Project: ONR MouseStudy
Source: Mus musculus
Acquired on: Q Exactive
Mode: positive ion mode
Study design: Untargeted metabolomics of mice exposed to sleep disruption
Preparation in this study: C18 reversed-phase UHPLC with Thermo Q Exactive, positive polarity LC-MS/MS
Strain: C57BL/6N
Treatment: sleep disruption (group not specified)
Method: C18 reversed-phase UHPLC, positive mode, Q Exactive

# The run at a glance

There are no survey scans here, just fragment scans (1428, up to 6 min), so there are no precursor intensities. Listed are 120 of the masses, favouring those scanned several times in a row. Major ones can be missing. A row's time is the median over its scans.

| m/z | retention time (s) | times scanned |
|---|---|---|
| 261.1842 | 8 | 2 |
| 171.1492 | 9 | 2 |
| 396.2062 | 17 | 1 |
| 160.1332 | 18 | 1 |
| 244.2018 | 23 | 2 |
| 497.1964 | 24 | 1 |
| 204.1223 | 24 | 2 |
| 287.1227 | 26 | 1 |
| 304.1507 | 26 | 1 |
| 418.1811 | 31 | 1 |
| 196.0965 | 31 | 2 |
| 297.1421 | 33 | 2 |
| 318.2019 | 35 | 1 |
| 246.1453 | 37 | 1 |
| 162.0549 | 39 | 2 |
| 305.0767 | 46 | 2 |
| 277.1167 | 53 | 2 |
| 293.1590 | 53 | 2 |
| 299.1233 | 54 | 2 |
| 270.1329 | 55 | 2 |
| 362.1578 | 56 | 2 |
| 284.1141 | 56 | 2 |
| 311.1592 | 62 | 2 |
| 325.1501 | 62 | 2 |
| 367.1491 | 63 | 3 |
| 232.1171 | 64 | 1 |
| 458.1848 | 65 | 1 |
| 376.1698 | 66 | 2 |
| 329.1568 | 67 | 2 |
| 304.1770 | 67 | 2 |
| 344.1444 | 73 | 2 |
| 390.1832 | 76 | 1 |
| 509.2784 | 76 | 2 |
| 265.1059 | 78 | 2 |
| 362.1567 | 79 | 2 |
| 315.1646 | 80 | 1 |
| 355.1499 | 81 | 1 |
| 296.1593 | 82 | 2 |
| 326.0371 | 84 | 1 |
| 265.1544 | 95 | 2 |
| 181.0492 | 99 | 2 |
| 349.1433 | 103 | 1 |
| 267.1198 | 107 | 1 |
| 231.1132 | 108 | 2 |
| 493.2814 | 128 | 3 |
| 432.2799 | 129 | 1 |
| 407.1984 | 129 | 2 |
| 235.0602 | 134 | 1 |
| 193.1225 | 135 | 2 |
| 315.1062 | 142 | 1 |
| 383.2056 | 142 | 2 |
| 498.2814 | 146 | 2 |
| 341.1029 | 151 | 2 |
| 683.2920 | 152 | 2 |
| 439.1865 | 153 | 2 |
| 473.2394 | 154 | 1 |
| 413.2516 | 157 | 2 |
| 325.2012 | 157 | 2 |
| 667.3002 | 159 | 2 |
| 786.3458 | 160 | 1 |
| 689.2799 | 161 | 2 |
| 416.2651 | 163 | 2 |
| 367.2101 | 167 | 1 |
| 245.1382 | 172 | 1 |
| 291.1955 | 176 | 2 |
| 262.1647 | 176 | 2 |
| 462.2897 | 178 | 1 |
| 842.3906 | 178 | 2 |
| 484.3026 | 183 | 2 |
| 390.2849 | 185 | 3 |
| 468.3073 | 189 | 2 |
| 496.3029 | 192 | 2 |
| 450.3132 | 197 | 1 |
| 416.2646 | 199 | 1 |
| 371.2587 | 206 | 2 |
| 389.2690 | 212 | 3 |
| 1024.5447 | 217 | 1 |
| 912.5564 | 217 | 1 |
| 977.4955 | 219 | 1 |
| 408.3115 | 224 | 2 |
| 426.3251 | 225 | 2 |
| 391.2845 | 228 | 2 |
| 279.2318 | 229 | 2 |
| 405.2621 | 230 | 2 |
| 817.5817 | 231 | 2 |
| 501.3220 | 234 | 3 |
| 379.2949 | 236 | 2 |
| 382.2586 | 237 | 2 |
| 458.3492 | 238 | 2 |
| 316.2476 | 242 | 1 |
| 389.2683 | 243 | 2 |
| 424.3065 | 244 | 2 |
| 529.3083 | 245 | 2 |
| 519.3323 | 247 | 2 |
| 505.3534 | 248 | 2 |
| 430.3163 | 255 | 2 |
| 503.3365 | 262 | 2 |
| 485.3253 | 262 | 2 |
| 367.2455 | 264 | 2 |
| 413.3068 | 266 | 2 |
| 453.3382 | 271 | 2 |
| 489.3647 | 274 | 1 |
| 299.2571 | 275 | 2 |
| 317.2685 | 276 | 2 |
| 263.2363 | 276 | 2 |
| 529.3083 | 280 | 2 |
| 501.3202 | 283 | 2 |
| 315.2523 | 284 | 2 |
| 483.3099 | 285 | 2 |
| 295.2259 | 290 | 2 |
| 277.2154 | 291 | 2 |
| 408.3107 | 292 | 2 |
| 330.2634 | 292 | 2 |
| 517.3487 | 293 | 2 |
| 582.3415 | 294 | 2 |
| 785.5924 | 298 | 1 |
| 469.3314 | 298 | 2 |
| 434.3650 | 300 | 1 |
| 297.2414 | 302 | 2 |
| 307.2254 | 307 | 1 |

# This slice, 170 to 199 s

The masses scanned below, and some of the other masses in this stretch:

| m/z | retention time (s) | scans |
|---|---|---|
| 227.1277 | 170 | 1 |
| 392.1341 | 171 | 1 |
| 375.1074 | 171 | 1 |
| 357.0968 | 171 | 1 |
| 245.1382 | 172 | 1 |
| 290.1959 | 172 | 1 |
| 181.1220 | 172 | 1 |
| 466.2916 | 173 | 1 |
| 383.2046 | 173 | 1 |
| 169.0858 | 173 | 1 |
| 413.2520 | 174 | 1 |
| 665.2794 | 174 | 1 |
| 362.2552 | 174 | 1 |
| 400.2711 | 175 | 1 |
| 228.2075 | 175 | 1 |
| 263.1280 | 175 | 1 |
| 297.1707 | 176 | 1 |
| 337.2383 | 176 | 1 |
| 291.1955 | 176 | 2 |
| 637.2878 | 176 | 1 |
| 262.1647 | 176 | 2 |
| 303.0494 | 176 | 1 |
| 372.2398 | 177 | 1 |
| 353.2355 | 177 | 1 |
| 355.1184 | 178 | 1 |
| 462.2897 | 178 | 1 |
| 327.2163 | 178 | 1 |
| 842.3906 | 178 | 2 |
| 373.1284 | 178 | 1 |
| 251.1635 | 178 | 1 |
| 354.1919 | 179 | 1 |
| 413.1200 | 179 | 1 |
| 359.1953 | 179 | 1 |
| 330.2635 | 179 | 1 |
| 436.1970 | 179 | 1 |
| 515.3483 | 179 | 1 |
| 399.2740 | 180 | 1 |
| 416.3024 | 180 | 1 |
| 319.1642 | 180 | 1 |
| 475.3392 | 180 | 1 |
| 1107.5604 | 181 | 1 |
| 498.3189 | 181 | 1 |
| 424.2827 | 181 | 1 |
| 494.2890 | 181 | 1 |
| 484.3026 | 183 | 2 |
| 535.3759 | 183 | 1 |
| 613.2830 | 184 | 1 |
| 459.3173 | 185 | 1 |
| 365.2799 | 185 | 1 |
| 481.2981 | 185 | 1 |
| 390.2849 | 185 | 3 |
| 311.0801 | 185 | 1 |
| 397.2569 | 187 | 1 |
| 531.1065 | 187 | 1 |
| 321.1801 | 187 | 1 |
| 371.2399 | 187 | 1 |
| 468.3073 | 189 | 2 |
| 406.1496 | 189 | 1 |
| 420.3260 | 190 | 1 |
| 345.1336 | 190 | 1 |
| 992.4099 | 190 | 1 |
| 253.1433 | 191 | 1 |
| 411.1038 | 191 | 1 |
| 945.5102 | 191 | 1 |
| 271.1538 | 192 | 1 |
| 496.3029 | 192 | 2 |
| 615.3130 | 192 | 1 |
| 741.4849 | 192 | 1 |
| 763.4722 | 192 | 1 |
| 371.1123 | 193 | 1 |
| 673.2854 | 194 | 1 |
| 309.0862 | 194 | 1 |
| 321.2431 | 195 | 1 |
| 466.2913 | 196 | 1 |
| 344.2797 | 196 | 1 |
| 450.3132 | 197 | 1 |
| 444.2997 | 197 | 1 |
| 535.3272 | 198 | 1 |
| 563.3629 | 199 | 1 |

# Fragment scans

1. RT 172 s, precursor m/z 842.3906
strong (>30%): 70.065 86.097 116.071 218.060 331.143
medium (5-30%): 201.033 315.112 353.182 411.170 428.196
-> Ion C36H60N9O10S2+, likely [M+H]+ of C36H59N9O10S2; structure open. Estimated probability 0.74.
Peak formulas, by exact mass: 116.071 C5H10NO2+; 86.097 C5H12N+; 70.065 C4H8N+

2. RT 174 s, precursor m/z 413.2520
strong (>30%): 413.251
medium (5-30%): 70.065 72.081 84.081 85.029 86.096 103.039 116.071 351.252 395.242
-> Tentative composition C23H33N4O3+. A better scan would help confirm this. Estimated probability 0.54.
Peak formulas, by exact mass: 413.251 C23H33N4O3+ (precursor); 395.242 C23H31N4O2+; 116.071 C5H10NO2+; 103.039 C4H7O3+; 86.096 C5H12N+; 85.029 C4H5O2+; 84.081 C5H10N+; 72.081 C4H10N+; 70.065 C4H8N+

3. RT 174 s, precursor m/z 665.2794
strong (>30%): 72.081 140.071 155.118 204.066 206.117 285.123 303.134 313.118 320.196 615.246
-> Ion C34H41N4O10+, likely [M+H]+ of C34H40N4O10; structure open. Estimated probability 0.77.
Peak formulas, by exact mass: 615.246 C33H35N4O8+; 320.196 C17H26N3O3+; 313.118 C17H17N2O4+; 303.134 C16H19N2O4+; 285.123 C16H17N2O3+; 206.117 C12H16NO2+; 204.066 C11H10NO3+; 155.118 C8H15N2O+; 140.071 C7H10NO2+; 72.081 C4H10N+

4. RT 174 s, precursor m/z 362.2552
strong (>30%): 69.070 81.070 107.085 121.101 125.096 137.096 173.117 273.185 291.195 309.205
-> Composition C18H36NO6+; not identified further. Estimated probability 1.00.
Peak formulas, by exact mass: 309.205 C18H29O4+; 291.195 C18H27O3+; 273.185 C18H25O2+; 173.117 C9H17O3+; 137.096 C9H13O+; 125.096 C8H13O+; 107.085 C8H11+; 81.070 C6H9+; 69.070 C5H9+

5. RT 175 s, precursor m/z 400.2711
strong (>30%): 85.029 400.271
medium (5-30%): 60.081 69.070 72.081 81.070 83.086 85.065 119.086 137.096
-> acylcarnitine; CAR 14:2;O2; C21H37NO6; [M+H]+. Only the carbons, unsaturation and extra oxygens of the chain are known.
Peak formulas, by exact mass: 400.271 C21H38NO6+ (precursor); 137.096 C9H13O+; 119.086 C9H11+; 85.065 C5H9O+; 85.029 C4H5O2+; 83.086 C6H11+; 81.070 C6H9+; 72.081 C4H10N+; 69.070 C5H9+; 60.081 C3H10N+

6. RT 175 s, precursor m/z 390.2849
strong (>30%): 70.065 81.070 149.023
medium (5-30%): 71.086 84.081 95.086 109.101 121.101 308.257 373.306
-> Tentative composition C20H40NO6+. A better scan would help confirm this. Estimated probability 0.75.
Peak formulas, by exact mass: 308.257 C19H34NO2+; 149.023 C8H5O3+; 109.101 C8H13+; 95.086 C7H11+; 81.070 C6H9+; 71.086 C5H11+

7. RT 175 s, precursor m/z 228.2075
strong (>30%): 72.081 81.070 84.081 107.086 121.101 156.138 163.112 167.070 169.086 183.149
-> Composition C12H26N3O+; not identified further. A better scan would help confirm this. Estimated probability 0.91.
Peak formulas, by exact mass: 183.149 C10H19N2O+; 156.138 C9H18NO+; 107.086 C8H11+; 84.081 C5H10N+; 81.070 C6H9+; 72.081 C4H10N+

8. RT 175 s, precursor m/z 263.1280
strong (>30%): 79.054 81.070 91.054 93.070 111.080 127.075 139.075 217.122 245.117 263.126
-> The ion is best explained as C15H19O4+.
Peak formulas, by exact mass: 263.126 C15H19O4+ (precursor); 245.117 C15H17O3+; 217.122 C14H17O2+; 139.075 C8H11O2+; 127.075 C7H11O2+; 111.080 C7H11O+; 93.070 C7H9+; 91.054 C7H7+; 81.070 C6H9+; 79.054 C6H7+

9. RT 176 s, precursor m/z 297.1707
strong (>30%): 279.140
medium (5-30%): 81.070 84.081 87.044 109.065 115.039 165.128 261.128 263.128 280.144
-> Losses from the precursor: C5H8O4 to 165.128. By mass alone: 115.039 C5H7O3+, 87.044 C4H7O2+, 84.081 C5H10N+, 81.070 C6H9+. Candidate ion formulas, none certain: C16H26ClN2O+ 0.23.

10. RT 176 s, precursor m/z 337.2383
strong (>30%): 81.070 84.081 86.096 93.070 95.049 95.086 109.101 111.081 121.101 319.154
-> By mass alone: 109.101 C8H13+, 95.086 C7H11+, 93.070 C7H9+, 86.096 C5H12N+, 84.081 C5H10N+, 81.070 C6H9+. Possible markers: 86.096 (leucine or isoleucine immonium), 84.081 (lysine or pipecolate immonium).

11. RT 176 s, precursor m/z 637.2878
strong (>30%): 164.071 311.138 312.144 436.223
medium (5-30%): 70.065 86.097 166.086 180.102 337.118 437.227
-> Ion C33H41N4O9+, likely [M+H]+ of C33H40N4O9; structure open. Estimated probability 0.76.
Peak formulas, by exact mass: 436.223 C25H30N3O4+; 337.118 C19H17N2O4+; 311.138 C18H19N2O3+; 180.102 C10H14NO2+; 166.086 C9H12NO2+; 164.071 C9H10NO2+; 86.097 C5H12N+; 70.065 C4H8N+

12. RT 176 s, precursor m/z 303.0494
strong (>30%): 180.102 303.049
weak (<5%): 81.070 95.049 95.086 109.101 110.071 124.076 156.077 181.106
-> By mass alone: 95.086 C7H11+, 81.070 C6H9+. Candidate ion formulas, none certain: C10H12ClN4O5+ 0.09.

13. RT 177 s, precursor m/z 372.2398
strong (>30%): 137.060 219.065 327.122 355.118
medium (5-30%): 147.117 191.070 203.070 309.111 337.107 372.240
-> Tentative composition C19H34NO6+. A better scan would help confirm this. Some main peaks are unassigned, so the spectrum may be mixed.

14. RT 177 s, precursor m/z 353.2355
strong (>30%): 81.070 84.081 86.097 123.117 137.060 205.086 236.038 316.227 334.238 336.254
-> By mass alone: 123.117 C9H15+, 86.097 C5H12N+, 84.081 C5H10N+, 81.070 C6H9+. Possible markers: 86.097 (leucine or isoleucine immonium), 84.081 (lysine or pipecolate immonium).

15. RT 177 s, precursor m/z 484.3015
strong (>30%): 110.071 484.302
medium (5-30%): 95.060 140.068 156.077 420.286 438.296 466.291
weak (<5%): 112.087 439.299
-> Ion C24H42N3O7+, likely [M+H]+ of C24H41N3O7; structure open. A better scan would help confirm this. Estimated probability 0.75.
Peak formulas, by exact mass: 484.302 C24H42N3O7+ (precursor); 466.291 C24H40N3O6+; 438.296 C23H40N3O5+; 420.286 C23H38N3O4+; 156.077 C6H10N3O2+; 112.087 C5H10N3+; 110.071 C5H8N3+; 95.060 C5H7N2+

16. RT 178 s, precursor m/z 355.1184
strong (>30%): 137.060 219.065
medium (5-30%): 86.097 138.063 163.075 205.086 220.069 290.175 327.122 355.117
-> Losses from the precursor: CO to 327.122. By mass alone: 86.097 C5H12N+. Possible markers: 86.097 (leucine or isoleucine immonium).

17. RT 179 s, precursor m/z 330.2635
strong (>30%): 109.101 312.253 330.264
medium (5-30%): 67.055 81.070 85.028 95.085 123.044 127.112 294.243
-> Tentative composition C18H36NO4+. Estimated probability 0.89.
Peak formulas, by exact mass: 330.264 C18H36NO4+ (precursor); 312.253 C18H34NO3+; 294.243 C18H32NO2+; 127.112 C8H15O+; 123.044 C7H7O2+; 109.101 C8H13+; 95.085 C7H11+; 85.028 C4H5O2+; 81.070 C6H9+; 67.055 C5H7+

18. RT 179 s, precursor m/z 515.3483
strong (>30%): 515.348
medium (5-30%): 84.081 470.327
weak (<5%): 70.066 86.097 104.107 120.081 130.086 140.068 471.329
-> Losses from the precursor: CH3NO to 470.327. By mass alone: 120.081 C8H10N+, 104.107 C5H14NO+, 86.097 C5H12N+, 84.081 C5H10N+, 70.066 C4H8N+. Possible markers: 120.081 (phenylalanine immonium), 104.107 (choline), 86.097 (leucine or isoleucine immonium).

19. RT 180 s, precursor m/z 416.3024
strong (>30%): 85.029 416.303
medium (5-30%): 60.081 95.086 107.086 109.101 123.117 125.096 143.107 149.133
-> Fragments are those of a acylcarnitine. Mass fits CAR 15:1;O2, C22H41NO6, as [M+H]+. Only the carbons, unsaturation and extra oxygens of the chain are known.
Peak formulas, by exact mass: 416.303 C22H42NO6+ (precursor); 149.133 C11H17+; 143.107 C8H15O2+; 125.096 C8H13O+; 123.117 C9H15+; 109.101 C8H13+; 107.086 C8H11+; 95.086 C7H11+; 85.029 C4H5O2+; 60.081 C3H10N+

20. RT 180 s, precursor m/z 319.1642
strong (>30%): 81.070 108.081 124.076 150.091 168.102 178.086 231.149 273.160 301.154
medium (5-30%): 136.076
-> Ion C17H23N2O4+, likely [M+H]+ of C17H22N2O4; structure open. Estimated probability 0.71.
Peak formulas, by exact mass: 301.154 C17H21N2O3+; 273.160 C16H21N2O2+; 231.149 C14H19N2O+; 178.086 C10H12NO2+; 168.102 C9H14NO2+; 150.091 C9H12NO+; 136.076 C8H10NO+; 124.076 C7H10NO+; 108.081 C7H10N+; 81.070 C6H9+

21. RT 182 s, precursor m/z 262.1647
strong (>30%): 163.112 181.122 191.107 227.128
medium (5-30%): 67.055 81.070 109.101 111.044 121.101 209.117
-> Composition C12H24NO5+; not identified further. Estimated probability 1.00.
Peak formulas, by exact mass: 227.128 C12H19O4+; 209.117 C12H17O3+; 191.107 C12H15O2+; 181.122 C11H17O2+; 163.112 C11H15O+; 111.044 C6H7O2+; 109.101 C8H13+; 81.070 C6H9+; 67.055 C5H7+

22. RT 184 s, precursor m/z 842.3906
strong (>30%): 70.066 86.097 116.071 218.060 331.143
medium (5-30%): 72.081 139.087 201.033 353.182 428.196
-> Ion C36H60N9O10S2+, likely [M+H]+ of C36H59N9O10S2; structure open. Estimated probability 0.74.
Peak formulas, by exact mass: 139.087 C7H11N2O+; 116.071 C5H10NO2+; 86.097 C5H12N+; 72.081 C4H10N+; 70.066 C4H8N+

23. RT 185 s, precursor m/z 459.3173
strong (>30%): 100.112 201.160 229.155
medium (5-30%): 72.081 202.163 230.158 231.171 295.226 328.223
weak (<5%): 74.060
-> Tentative composition C22H43N4O6+. Estimated probability 0.68.
Peak formulas, by exact mass: 328.223 C16H30N3O4+; 295.226 C18H31O3+; 231.171 C11H23N2O3+; 229.155 C11H21N2O3+; 201.160 C10H21N2O2+; 100.112 C6H14N+; 74.060 C3H8NO+; 72.081 C4H10N+

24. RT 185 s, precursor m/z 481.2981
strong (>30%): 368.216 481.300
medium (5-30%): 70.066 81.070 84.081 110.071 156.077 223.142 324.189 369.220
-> By mass alone: 84.081 C5H10N+, 81.070 C6H9+, 70.066 C4H8N+. Possible markers: 84.081 (lysine or pipecolate immonium), 70.066 (proline immonium).

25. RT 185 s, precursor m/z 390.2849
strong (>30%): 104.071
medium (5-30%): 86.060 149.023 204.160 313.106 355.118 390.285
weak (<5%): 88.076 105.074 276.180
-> Tentative composition C20H40NO6+. A better scan would help confirm this. Estimated probability 0.70.
Peak formulas, by exact mass: 390.285 C20H40NO6+ (precursor); 276.180 C13H26NO5+; 204.160 C10H22NO3+; 149.023 C8H5O3+

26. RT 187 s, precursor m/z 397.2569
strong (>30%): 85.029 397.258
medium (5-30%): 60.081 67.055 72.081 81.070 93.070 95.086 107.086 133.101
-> By mass alone: 107.086 C8H11+, 95.086 C7H11+, 93.070 C7H9+, 85.029 C4H5O2+, 81.070 C6H9+, 72.081 C4H10N+, 67.055 C5H7+, 60.081 C3H10N+. Possible markers: 85.029 (the acylcarnitine marker).

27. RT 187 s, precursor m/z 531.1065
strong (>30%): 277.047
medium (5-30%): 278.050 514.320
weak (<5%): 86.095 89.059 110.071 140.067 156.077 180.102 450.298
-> Tentative composition C30H20NaO8+. A better scan would help confirm this. Estimated probability 0.72.
Peak formulas, by exact mass: 277.047 C15H10NaO4+

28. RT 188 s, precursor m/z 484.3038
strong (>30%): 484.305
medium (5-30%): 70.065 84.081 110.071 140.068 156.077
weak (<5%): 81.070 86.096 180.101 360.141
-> Ion C24H42N3O7+, likely [M+H]+ of C24H41N3O7; structure open. A better scan would help confirm this. Estimated probability 0.72.
Peak formulas, by exact mass: 484.305 C24H42N3O7+ (precursor); 180.101 C10H14NO2+; 156.077 C6H10N3O2+; 110.071 C5H8N3+; 86.096 C5H12N+; 84.081 C5H10N+; 81.070 C6H9+; 70.065 C4H8N+

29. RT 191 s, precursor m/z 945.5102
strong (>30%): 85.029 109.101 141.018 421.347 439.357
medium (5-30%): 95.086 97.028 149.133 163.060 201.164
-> Ion C47H77O19+, likely [M+H]+ of C47H76O19; structure open. Estimated probability 0.99.
Ranked candidates for C47H76O19 [M+H]+: Kudzusaponin SA2, CC1(C)CC2C3=CCC4C5(C)CCC(OC6OC(C(=O)O)C(O)C(O)C6OC6OC(CO)C(O)C(O)C6O)C(C)(CO)C5CCC4(C)C3(C)CCC2(C)C(OC2OCC(O)C(O)C2O)C1O: 0.15; not listed: 0.85
Peak formulas, by exact mass: 439.357 C30H47O2+; 421.347 C30H45O+; 201.164 C15H21+; 163.060 C6H11O5+; 149.133 C11H17+; 141.018 C6H5O4+; 109.101 C8H13+; 97.028 C5H5O2+; 95.086 C7H11+; 85.029 C4H5O2+

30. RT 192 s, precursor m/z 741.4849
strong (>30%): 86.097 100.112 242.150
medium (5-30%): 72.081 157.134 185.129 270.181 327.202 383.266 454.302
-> By mass alone: 100.112 C6H14N+, 86.097 C5H12N+, 72.081 C4H10N+. Possible markers: 86.097 (leucine or isoleucine immonium).

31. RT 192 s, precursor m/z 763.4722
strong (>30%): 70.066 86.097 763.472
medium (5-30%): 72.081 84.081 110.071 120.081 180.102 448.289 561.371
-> By mass alone: 120.081 C8H10N+, 86.097 C5H12N+, 84.081 C5H10N+, 72.081 C4H10N+, 70.066 C4H8N+. Possible markers: 120.081 (phenylalanine immonium), 86.097 (leucine or isoleucine immonium), 84.081 (lysine or pipecolate immonium).

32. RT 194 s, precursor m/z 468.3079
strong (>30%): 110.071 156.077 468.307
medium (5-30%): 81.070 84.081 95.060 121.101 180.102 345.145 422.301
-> Ion C24H42N3O6+, likely [M+H]+ of C24H41N3O6; structure open. Estimated probability 0.74.
Ranked candidates for C24H41N3O6 [M+H]+: CCCCCCCCC1OOC(CCCCCCCC(=O)NC(Cc2cnc[nH]2)C(=O)O)O1 (in silico): 0.11; not listed: 0.89
Peak formulas, by exact mass: 468.307 C24H42N3O6+ (precursor); 422.301 C23H40N3O4+; 180.102 C10H14NO2+; 156.077 C6H10N3O2+; 110.071 C5H8N3+; 95.060 C5H7N2+; 84.081 C5H10N+; 81.070 C6H9+

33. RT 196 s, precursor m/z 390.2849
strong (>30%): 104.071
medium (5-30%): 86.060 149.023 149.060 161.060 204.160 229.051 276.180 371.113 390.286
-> By mass alone: 104.071 C4H10NO2+, 86.060 C4H8NO+. Candidate ion formulas, none certain: C20H40NO6+ 0.38.

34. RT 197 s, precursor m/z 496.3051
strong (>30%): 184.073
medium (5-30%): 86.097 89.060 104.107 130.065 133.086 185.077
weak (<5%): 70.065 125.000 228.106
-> Probably PC 15:0, C23H46NO8P, as [M+H]+. Estimated probability 0.80.
Peak formulas, by exact mass: 184.073 C5H15NO4P+; 130.065 C9H8N+; 104.107 C5H14NO+; 89.060 C4H9O2+; 86.097 C5H12N+

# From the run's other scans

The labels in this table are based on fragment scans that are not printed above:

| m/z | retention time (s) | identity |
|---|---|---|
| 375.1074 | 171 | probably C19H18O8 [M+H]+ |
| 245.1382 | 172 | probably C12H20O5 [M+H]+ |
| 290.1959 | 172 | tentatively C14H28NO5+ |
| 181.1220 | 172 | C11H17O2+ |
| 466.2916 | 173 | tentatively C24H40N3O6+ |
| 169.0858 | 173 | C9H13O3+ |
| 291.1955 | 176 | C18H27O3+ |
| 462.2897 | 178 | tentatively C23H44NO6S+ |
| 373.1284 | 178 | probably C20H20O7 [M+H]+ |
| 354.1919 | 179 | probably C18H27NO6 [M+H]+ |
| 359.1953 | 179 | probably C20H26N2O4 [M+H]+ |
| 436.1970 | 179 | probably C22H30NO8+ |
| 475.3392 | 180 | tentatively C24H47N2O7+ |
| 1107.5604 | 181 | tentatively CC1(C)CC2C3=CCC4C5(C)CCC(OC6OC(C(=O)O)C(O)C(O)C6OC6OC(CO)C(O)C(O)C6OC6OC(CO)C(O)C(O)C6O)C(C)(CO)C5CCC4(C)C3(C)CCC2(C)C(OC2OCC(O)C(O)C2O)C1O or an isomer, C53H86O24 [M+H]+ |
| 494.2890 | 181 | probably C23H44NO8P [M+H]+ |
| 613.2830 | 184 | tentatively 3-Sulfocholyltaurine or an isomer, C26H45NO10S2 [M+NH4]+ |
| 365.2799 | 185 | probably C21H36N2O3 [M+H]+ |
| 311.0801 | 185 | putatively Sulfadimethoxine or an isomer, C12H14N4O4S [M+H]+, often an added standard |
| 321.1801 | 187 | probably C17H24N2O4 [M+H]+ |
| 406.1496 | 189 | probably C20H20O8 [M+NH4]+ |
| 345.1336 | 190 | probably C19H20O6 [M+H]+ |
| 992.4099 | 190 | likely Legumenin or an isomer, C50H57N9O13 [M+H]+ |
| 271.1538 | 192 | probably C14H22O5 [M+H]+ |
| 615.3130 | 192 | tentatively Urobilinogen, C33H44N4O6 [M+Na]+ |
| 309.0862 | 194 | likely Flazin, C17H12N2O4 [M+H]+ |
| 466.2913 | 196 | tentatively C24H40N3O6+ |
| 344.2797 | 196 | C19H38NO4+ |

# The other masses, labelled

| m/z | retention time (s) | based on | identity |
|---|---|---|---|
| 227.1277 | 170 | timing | probably [M+H-H2O]+ of the molecule that gives 245.1382 (C12H20O5) |
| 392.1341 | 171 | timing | probably [M+NH4]+ of the molecule that gives 375.1074 (C19H18O8) |
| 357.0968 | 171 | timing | probably [M+H-H2O]+ of the molecule that gives 375.1074 (C19H18O8) |
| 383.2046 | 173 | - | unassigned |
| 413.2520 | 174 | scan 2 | tentatively C23H33N4O3+ |
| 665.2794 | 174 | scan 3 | probably C34H40N4O10 [M+H]+ |
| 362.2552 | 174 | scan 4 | C18H36NO6+ |
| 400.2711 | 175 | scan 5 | CAR 14:2;O2, C21H37NO6 [M+H]+ |
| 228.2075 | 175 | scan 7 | probably C12H26N3O+ |
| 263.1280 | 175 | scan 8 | C15H19O4+ |
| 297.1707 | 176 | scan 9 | unassigned |
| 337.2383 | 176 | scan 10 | unassigned |
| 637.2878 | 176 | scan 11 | probably C33H40N4O9 [M+H]+ |
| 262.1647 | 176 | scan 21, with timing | probably [M+NH4]+ of the molecule that gives 245.1382 (C12H20O5) |
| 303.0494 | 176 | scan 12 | unassigned |
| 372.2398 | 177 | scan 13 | tentatively C19H34NO6+ (the spectrum may be mixed) |
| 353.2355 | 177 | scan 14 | unassigned |
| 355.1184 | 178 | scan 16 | unassigned |
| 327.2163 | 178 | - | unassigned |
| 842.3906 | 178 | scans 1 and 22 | probably C36H59N9O10S2 [M+H]+ |
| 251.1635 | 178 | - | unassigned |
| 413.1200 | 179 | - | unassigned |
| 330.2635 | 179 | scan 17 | tentatively C18H36NO4+ |
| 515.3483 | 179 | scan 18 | unassigned |
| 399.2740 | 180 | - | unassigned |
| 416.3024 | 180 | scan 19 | CAR 15:1;O2, C22H41NO6 [M+H]+ |
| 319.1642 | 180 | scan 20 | probably C17H22N2O4 [M+H]+ |
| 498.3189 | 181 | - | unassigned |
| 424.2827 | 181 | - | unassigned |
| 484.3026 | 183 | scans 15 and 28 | probably C24H41N3O7 [M+H]+ |
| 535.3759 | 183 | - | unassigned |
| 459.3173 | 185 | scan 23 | tentatively C22H43N4O6+ |
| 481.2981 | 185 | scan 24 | unassigned |
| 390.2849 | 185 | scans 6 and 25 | tentatively C20H40NO6+ |
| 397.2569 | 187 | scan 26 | unassigned |
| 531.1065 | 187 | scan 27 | tentatively C30H20NaO8+ |
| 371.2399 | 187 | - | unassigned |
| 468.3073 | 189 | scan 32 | probably C24H41N3O6 [M+H]+ |
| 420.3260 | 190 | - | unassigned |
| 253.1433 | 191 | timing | probably [M+H-H2O]+ of the molecule that gives 271.1538 (C14H22O5) |
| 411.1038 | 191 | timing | probably [M+Na]+ of the molecule that gives 406.1496 (C20H20O8) |
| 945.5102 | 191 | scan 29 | probably C47H76O19 [M+H]+ |
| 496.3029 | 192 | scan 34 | likely PC 15:0, C23H46NO8P [M+H]+ |
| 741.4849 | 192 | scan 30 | unassigned |
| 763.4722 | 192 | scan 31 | unassigned |
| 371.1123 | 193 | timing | probably [M+H-H2O]+ of the molecule that gives 406.1496 (C20H20O8) |
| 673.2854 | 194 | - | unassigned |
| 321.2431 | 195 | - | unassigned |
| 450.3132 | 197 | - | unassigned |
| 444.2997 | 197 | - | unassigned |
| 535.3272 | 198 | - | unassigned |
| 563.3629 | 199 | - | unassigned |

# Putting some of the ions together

- At 171 s, 3 masses probably come from one molecule, C19H18O8: 375.1074 [M+H]+, 392.1341 [M+NH4]+ and 357.0968 [M+H-H2O]+.
- At 172 s, 3 masses probably come from one molecule, C12H20O5: 245.1382 [M+H]+, 262.1647 [M+NH4]+ and 227.1277 [M+H-H2O]+.
- At 189 s, 3 masses probably come from one molecule, C20H20O8: 406.1496 [M+NH4]+, 411.1038 [M+Na]+ and 371.1123 [M+H-H2O]+.
- At 192 s, 2 masses probably come from one molecule, C14H22O5: 271.1538 [M+H]+ and 253.1433 [M+H-H2O]+.